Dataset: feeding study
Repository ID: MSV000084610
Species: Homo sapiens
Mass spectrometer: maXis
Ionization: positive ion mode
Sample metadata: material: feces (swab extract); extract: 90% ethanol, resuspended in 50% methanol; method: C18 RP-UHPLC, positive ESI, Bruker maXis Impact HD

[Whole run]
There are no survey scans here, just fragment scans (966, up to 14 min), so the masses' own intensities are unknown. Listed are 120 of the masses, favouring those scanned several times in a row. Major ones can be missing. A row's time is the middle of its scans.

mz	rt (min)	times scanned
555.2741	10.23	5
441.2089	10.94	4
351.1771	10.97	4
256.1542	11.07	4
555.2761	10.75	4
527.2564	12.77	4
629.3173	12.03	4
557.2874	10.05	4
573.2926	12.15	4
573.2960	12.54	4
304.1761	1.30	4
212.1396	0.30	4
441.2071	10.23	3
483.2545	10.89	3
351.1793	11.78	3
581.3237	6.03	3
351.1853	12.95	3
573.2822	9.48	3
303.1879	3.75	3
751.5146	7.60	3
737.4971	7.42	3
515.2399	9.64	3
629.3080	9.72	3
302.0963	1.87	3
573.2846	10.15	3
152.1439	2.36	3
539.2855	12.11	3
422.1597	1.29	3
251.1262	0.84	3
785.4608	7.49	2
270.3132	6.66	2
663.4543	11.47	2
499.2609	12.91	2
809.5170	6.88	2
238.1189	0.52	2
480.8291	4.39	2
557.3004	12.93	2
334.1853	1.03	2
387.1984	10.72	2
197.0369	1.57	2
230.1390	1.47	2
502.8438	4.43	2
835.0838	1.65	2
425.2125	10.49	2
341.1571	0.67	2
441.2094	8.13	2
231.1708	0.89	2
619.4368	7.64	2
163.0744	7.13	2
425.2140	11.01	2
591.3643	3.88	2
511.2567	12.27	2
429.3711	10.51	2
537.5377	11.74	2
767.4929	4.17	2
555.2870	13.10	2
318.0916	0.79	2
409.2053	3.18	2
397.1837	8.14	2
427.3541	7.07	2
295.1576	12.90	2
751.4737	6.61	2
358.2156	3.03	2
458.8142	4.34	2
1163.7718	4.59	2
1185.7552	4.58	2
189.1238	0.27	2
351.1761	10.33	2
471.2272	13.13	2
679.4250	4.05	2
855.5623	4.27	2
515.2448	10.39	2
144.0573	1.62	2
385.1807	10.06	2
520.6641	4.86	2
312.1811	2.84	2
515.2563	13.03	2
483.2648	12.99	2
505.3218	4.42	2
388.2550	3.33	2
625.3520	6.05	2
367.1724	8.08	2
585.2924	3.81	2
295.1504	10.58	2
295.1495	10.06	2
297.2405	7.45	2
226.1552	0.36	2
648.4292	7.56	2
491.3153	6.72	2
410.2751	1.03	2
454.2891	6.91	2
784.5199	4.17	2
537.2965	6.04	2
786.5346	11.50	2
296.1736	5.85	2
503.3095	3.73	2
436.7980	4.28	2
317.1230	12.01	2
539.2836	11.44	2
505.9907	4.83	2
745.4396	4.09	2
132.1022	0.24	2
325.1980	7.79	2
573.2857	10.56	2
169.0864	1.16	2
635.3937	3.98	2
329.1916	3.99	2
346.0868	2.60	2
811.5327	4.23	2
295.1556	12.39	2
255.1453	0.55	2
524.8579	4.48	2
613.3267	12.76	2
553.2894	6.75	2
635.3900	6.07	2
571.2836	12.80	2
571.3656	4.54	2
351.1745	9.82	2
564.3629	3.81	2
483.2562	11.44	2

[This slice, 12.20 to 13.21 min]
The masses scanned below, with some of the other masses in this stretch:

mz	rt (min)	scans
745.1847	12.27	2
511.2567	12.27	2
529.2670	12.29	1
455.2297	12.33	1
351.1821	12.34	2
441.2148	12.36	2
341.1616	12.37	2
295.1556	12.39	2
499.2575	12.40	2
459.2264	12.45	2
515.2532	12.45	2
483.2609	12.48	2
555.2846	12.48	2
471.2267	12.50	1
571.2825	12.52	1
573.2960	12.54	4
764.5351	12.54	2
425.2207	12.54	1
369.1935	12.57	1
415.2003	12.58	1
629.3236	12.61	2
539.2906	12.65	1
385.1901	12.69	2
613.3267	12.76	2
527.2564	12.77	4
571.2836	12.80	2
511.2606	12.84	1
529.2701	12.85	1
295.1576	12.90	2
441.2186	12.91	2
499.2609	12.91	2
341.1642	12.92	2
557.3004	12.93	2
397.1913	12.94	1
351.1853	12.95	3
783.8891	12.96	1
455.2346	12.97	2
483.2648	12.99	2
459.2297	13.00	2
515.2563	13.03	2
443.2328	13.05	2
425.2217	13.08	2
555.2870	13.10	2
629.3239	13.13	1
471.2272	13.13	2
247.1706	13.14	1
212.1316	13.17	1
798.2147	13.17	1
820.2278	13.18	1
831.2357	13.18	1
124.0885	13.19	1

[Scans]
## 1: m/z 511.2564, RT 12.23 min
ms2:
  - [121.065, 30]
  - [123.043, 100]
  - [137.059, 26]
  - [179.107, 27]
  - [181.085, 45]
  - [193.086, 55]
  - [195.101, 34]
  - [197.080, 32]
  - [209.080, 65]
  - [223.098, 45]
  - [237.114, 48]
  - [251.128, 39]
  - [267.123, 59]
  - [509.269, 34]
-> Candidate ion formulas, none certain: C26H39O10+, score 0.17.

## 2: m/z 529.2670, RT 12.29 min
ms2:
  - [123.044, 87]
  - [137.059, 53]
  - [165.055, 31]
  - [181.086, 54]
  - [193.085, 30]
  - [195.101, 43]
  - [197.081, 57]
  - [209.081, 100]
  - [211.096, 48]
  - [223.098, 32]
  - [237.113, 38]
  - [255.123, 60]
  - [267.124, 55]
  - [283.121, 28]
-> Candidate ion formulas, none certain: C26H41O11+, score 0.26.

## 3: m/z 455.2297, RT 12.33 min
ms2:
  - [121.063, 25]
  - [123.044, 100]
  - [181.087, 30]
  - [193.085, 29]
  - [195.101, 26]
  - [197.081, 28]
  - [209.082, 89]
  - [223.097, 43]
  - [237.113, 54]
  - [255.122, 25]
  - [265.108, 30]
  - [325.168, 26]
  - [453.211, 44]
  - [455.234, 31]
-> Likely formula C21H36O9 ([M+Na]+, ion C21H36NaO9+). This scan alone may not settle the call. Estimated probability 0.80.
Assigned peaks:
- m/z 181.087 C10H13O3+
- m/z 209.082 C11H13O4+
- m/z 265.108 C12H18NaO5+ loss of C9H18O4
- m/z 325.168 C17H25O6+

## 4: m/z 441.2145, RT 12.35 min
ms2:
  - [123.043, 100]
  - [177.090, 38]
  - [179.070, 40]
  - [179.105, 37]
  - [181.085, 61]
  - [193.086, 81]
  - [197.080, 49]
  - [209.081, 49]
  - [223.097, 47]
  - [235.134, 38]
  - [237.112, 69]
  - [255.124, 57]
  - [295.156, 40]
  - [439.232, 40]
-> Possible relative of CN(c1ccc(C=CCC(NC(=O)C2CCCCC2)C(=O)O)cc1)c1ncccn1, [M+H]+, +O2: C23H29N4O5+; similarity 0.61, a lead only. Candidate ion formulas, none certain: C22H33O9+, score 0.31. Losses from the precursor: C6H10O4 to 295.156.

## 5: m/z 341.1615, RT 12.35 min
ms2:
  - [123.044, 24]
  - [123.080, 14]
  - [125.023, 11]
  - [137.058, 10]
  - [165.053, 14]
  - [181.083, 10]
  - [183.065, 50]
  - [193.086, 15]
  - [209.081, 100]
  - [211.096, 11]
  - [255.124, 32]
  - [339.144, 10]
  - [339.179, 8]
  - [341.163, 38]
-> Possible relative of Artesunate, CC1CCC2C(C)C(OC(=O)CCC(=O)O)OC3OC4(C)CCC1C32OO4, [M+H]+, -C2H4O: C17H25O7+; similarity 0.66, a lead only. Candidate ion formulas, none certain: C18H21N4O3+, score 0.35.

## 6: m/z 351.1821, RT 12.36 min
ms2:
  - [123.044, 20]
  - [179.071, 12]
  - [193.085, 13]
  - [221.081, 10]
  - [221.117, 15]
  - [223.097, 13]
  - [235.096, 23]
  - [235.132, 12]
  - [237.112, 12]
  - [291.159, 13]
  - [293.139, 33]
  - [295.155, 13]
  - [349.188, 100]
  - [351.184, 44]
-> Likely formula C17H28O6 ([M+Na]+, ion C17H28NaO6+). This scan alone may not settle the call. Estimated probability 0.77.
Assigned peaks:
- m/z 179.071 C10H11O3+
- m/z 221.081 C10H14NaO4+ loss of C7H14O2
- m/z 235.096 C11H16NaO4+ loss of C6H12O2
- m/z 291.159 C15H24NaO4+ loss of C2H4O2

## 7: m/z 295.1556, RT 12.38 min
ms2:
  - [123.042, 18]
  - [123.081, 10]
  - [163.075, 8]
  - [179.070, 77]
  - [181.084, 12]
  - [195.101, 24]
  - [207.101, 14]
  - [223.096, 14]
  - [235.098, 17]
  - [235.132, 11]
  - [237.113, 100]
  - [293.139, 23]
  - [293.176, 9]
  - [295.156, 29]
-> Best ion formula, uncertain: C14H24NaO5+. Estimated probability 0.80.
Assigned peaks:
- m/z 123.042 C5H8NaO2+ loss of C9H16O3
- m/z 123.081 C8H11O+ loss of C6H13NaO4
- m/z 163.075 C8H12NaO2+ loss of C6H12O3
- m/z 179.070 C8H12NaO3+ loss of C6H12O2
- m/z 181.084 C8H14NaO3+ loss of C6H10O2
- m/z 235.132 C12H20NaO3+ loss of C2H4O2
- m/z 295.156 C14H24NaO5+ precursor
Candidates for C14H24O5 [M+Na]+, with the chance of each:
- 0.16 1,2-bis[(4S)-2,2-dimethyl-1,3-dioxolan-4-yl]but-3-en-2-ol, C=CC(O)(CC1COC(C)(C)O1)C1COC(C)(C)O1
- 0.84 none of these

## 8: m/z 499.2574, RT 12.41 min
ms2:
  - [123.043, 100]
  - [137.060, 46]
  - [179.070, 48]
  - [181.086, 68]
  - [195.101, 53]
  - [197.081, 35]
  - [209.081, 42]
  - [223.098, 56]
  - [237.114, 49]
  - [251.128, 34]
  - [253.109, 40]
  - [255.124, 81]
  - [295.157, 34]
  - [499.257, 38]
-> Candidate ion formulas, none certain: C25H39O10+, score 0.11.

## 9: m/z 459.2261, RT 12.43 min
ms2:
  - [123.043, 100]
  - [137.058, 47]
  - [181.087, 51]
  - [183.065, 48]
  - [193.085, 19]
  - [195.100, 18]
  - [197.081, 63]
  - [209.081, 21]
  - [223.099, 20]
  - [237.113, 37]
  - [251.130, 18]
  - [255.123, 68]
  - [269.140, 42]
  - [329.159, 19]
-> Candidate ion formulas, none certain: C22H35O10+, score 0.17.

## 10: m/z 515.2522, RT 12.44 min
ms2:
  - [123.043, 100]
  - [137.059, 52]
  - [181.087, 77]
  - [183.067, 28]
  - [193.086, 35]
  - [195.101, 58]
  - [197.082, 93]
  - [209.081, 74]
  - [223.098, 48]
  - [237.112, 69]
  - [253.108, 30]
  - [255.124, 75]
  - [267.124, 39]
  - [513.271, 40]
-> Candidate ion formulas, none certain: C25H39O11+, score 0.16.

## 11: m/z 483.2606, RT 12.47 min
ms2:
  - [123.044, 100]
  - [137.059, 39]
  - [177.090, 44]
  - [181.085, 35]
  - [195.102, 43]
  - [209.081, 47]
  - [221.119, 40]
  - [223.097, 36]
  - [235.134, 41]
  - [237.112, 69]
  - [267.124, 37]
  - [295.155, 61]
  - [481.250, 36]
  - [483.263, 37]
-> Candidate ion formulas, none certain: C25H39O9+, score 0.21.

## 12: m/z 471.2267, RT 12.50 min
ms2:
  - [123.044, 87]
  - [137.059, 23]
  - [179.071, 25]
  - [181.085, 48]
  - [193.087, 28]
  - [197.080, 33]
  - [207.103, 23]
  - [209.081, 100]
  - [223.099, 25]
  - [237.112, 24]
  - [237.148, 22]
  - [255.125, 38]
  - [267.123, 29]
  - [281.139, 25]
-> Candidate ion formulas, none certain: C23H35O10+, score 0.12.

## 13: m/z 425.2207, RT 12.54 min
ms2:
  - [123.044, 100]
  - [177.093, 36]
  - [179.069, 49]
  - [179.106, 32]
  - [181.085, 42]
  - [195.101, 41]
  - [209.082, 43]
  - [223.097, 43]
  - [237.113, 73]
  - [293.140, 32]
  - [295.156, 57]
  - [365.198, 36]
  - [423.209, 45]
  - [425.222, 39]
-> Best ion formula, uncertain: C20H34NaO8+. This scan alone may not settle the call. Estimated probability 0.51.
Assigned peaks:
- m/z 177.093 C11H13O2+
- m/z 293.140 C14H22NaO5+ loss of C6H12O3

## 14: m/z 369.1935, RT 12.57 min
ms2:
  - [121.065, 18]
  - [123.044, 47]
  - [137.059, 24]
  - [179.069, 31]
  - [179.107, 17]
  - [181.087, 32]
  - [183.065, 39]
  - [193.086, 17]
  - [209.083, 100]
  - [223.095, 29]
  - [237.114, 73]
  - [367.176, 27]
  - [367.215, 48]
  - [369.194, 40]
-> Best ion formula, uncertain: C17H30NaO7+. This scan alone may not settle the call. Estimated probability 0.58.
Assigned peaks:
- m/z 121.065 C8H9O+
- m/z 123.044 C7H7O2+
- m/z 181.087 C10H13O3+
- m/z 223.095 C10H16NaO4+ loss of C7H14O3
- m/z 369.194 C17H30NaO7+ precursor

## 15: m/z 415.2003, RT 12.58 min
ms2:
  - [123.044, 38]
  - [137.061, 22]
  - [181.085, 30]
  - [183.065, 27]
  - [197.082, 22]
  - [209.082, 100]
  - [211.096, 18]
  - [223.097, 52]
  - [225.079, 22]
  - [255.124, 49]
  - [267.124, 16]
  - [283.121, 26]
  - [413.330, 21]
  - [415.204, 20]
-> Candidate ion formulas, none certain: C20H31O9+, score 0.16.

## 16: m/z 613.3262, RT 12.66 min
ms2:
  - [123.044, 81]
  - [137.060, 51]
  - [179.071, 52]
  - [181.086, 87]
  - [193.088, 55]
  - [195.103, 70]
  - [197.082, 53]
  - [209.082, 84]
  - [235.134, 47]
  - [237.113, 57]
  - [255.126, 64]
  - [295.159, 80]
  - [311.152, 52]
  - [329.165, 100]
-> Candidate ion formulas, none certain: C31H49O12+, score 0.27; C35H50O7P+, score 0.10.

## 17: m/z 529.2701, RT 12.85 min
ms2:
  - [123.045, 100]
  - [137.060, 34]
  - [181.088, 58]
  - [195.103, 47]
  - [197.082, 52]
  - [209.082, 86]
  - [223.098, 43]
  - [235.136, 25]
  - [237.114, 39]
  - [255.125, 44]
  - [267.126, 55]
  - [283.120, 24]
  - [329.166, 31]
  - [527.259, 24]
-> Candidate ion formulas, none certain: C30H42O6P+, score 0.09.

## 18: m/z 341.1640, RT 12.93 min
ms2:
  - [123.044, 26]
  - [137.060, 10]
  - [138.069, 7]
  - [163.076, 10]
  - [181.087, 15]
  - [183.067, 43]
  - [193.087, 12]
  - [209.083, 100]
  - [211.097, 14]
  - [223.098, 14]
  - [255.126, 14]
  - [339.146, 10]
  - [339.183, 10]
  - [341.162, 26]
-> Candidate ion formulas, none certain: C14H29O7S+, score 0.17; C17H25O7+, score 0.10.

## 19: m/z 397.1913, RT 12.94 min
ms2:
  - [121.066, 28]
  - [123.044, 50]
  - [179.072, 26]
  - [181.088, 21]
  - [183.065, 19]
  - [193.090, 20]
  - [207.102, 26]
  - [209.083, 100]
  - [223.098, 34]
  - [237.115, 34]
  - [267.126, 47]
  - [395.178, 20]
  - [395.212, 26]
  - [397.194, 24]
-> Probably not a sample metabolite as such: calcium adduct ion, CaC14H33N2O8+. Estimated probability 0.69.

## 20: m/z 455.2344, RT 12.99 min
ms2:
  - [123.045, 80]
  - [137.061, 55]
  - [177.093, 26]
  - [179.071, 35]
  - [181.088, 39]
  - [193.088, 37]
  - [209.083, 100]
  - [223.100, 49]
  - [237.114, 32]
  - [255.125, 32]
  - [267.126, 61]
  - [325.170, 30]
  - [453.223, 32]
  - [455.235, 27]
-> Candidate ion formulas, none certain: C20H41O7P2+, score 0.26.

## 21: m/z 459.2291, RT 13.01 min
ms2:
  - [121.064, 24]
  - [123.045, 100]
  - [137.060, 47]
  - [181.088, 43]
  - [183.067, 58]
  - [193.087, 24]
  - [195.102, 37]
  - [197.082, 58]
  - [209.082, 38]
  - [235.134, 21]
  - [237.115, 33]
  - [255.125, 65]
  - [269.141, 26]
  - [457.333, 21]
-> Candidate ion formulas, none certain: C28H31N2O4+, score 0.15.

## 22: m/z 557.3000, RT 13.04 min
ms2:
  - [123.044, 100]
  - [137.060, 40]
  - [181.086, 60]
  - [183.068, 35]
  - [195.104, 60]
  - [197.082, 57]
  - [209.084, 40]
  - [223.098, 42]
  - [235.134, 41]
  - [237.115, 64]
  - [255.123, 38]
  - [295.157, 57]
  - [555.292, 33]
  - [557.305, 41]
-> Candidate ion formulas, none certain: C28H45O11+, score 0.17; C25H49O11S+, score 0.08.

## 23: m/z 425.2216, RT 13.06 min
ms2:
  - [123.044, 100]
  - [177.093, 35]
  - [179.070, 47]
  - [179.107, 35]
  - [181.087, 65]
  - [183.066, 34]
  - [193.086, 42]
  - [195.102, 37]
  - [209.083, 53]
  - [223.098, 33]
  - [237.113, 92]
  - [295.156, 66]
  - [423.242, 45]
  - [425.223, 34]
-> Likely formula C20H34O8 ([M+Na]+, ion C20H34NaO8+). Estimated probability 0.89.
Assigned peaks:
- m/z 177.093 C11H13O2+
- m/z 179.107 C11H15O2+
- m/z 181.087 C10H13O3+
- m/z 195.102 C11H15O3+
- m/z 209.083 C11H13O4+
- m/z 223.098 C12H15O4+

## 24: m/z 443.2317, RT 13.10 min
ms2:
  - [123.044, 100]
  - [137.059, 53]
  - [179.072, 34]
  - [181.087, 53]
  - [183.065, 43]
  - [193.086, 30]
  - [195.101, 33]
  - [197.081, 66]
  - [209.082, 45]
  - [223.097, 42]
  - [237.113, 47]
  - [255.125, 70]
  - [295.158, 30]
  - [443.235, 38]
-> Best ion formula, uncertain: C20H36NaO9+. Another ion of the same compound would help confirm this. Estimated probability 0.54.
Assigned peaks:
- m/z 179.072 C10H11O3+
- m/z 181.087 C10H13O3+
- m/z 209.082 C11H13O4+
- m/z 255.125 C13H19O5+

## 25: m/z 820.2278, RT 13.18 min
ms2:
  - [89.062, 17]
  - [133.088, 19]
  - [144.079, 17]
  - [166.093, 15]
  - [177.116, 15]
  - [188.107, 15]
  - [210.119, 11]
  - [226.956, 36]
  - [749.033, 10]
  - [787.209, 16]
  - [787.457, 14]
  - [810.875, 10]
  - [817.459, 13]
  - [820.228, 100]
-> Small ions: 89.062 C4H9O2+. Commonly read as 89.062 (polyethylene glycol unit), though other structures fit.

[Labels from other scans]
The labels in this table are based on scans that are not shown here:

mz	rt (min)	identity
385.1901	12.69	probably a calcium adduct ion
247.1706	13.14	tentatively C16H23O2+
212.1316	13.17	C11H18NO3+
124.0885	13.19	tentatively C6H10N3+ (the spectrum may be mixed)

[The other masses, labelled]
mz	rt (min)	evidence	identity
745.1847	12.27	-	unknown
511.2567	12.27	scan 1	unknown
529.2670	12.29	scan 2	unknown
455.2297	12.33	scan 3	probably C21H36O9 [M+Na]+
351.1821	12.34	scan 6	probably C17H28O6 [M+Na]+
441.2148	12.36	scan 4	unknown
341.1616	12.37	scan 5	unknown
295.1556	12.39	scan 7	tentatively C14H24NaO5+
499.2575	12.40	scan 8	unknown
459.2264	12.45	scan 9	unknown
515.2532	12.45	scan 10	unknown
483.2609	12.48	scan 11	unknown
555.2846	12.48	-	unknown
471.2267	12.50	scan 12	unknown
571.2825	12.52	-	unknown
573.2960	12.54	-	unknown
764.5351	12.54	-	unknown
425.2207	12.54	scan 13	tentatively C20H34NaO8+
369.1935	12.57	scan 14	tentatively C17H30NaO7+
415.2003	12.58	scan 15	unknown
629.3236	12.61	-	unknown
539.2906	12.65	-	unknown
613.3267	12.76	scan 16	unknown
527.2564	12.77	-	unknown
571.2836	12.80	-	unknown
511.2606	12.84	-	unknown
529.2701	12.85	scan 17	unknown
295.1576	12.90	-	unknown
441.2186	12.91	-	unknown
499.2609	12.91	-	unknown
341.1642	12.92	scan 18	unknown
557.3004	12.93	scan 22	unknown
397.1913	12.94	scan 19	probably a calcium adduct ion
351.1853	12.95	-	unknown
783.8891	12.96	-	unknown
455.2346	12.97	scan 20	unknown
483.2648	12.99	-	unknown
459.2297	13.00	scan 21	unknown
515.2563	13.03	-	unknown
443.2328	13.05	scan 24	tentatively C20H36NaO9+
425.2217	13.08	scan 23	probably C20H34O8 [M+Na]+
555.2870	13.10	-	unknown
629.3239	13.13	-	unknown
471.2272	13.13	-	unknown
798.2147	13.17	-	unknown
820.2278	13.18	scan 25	unknown
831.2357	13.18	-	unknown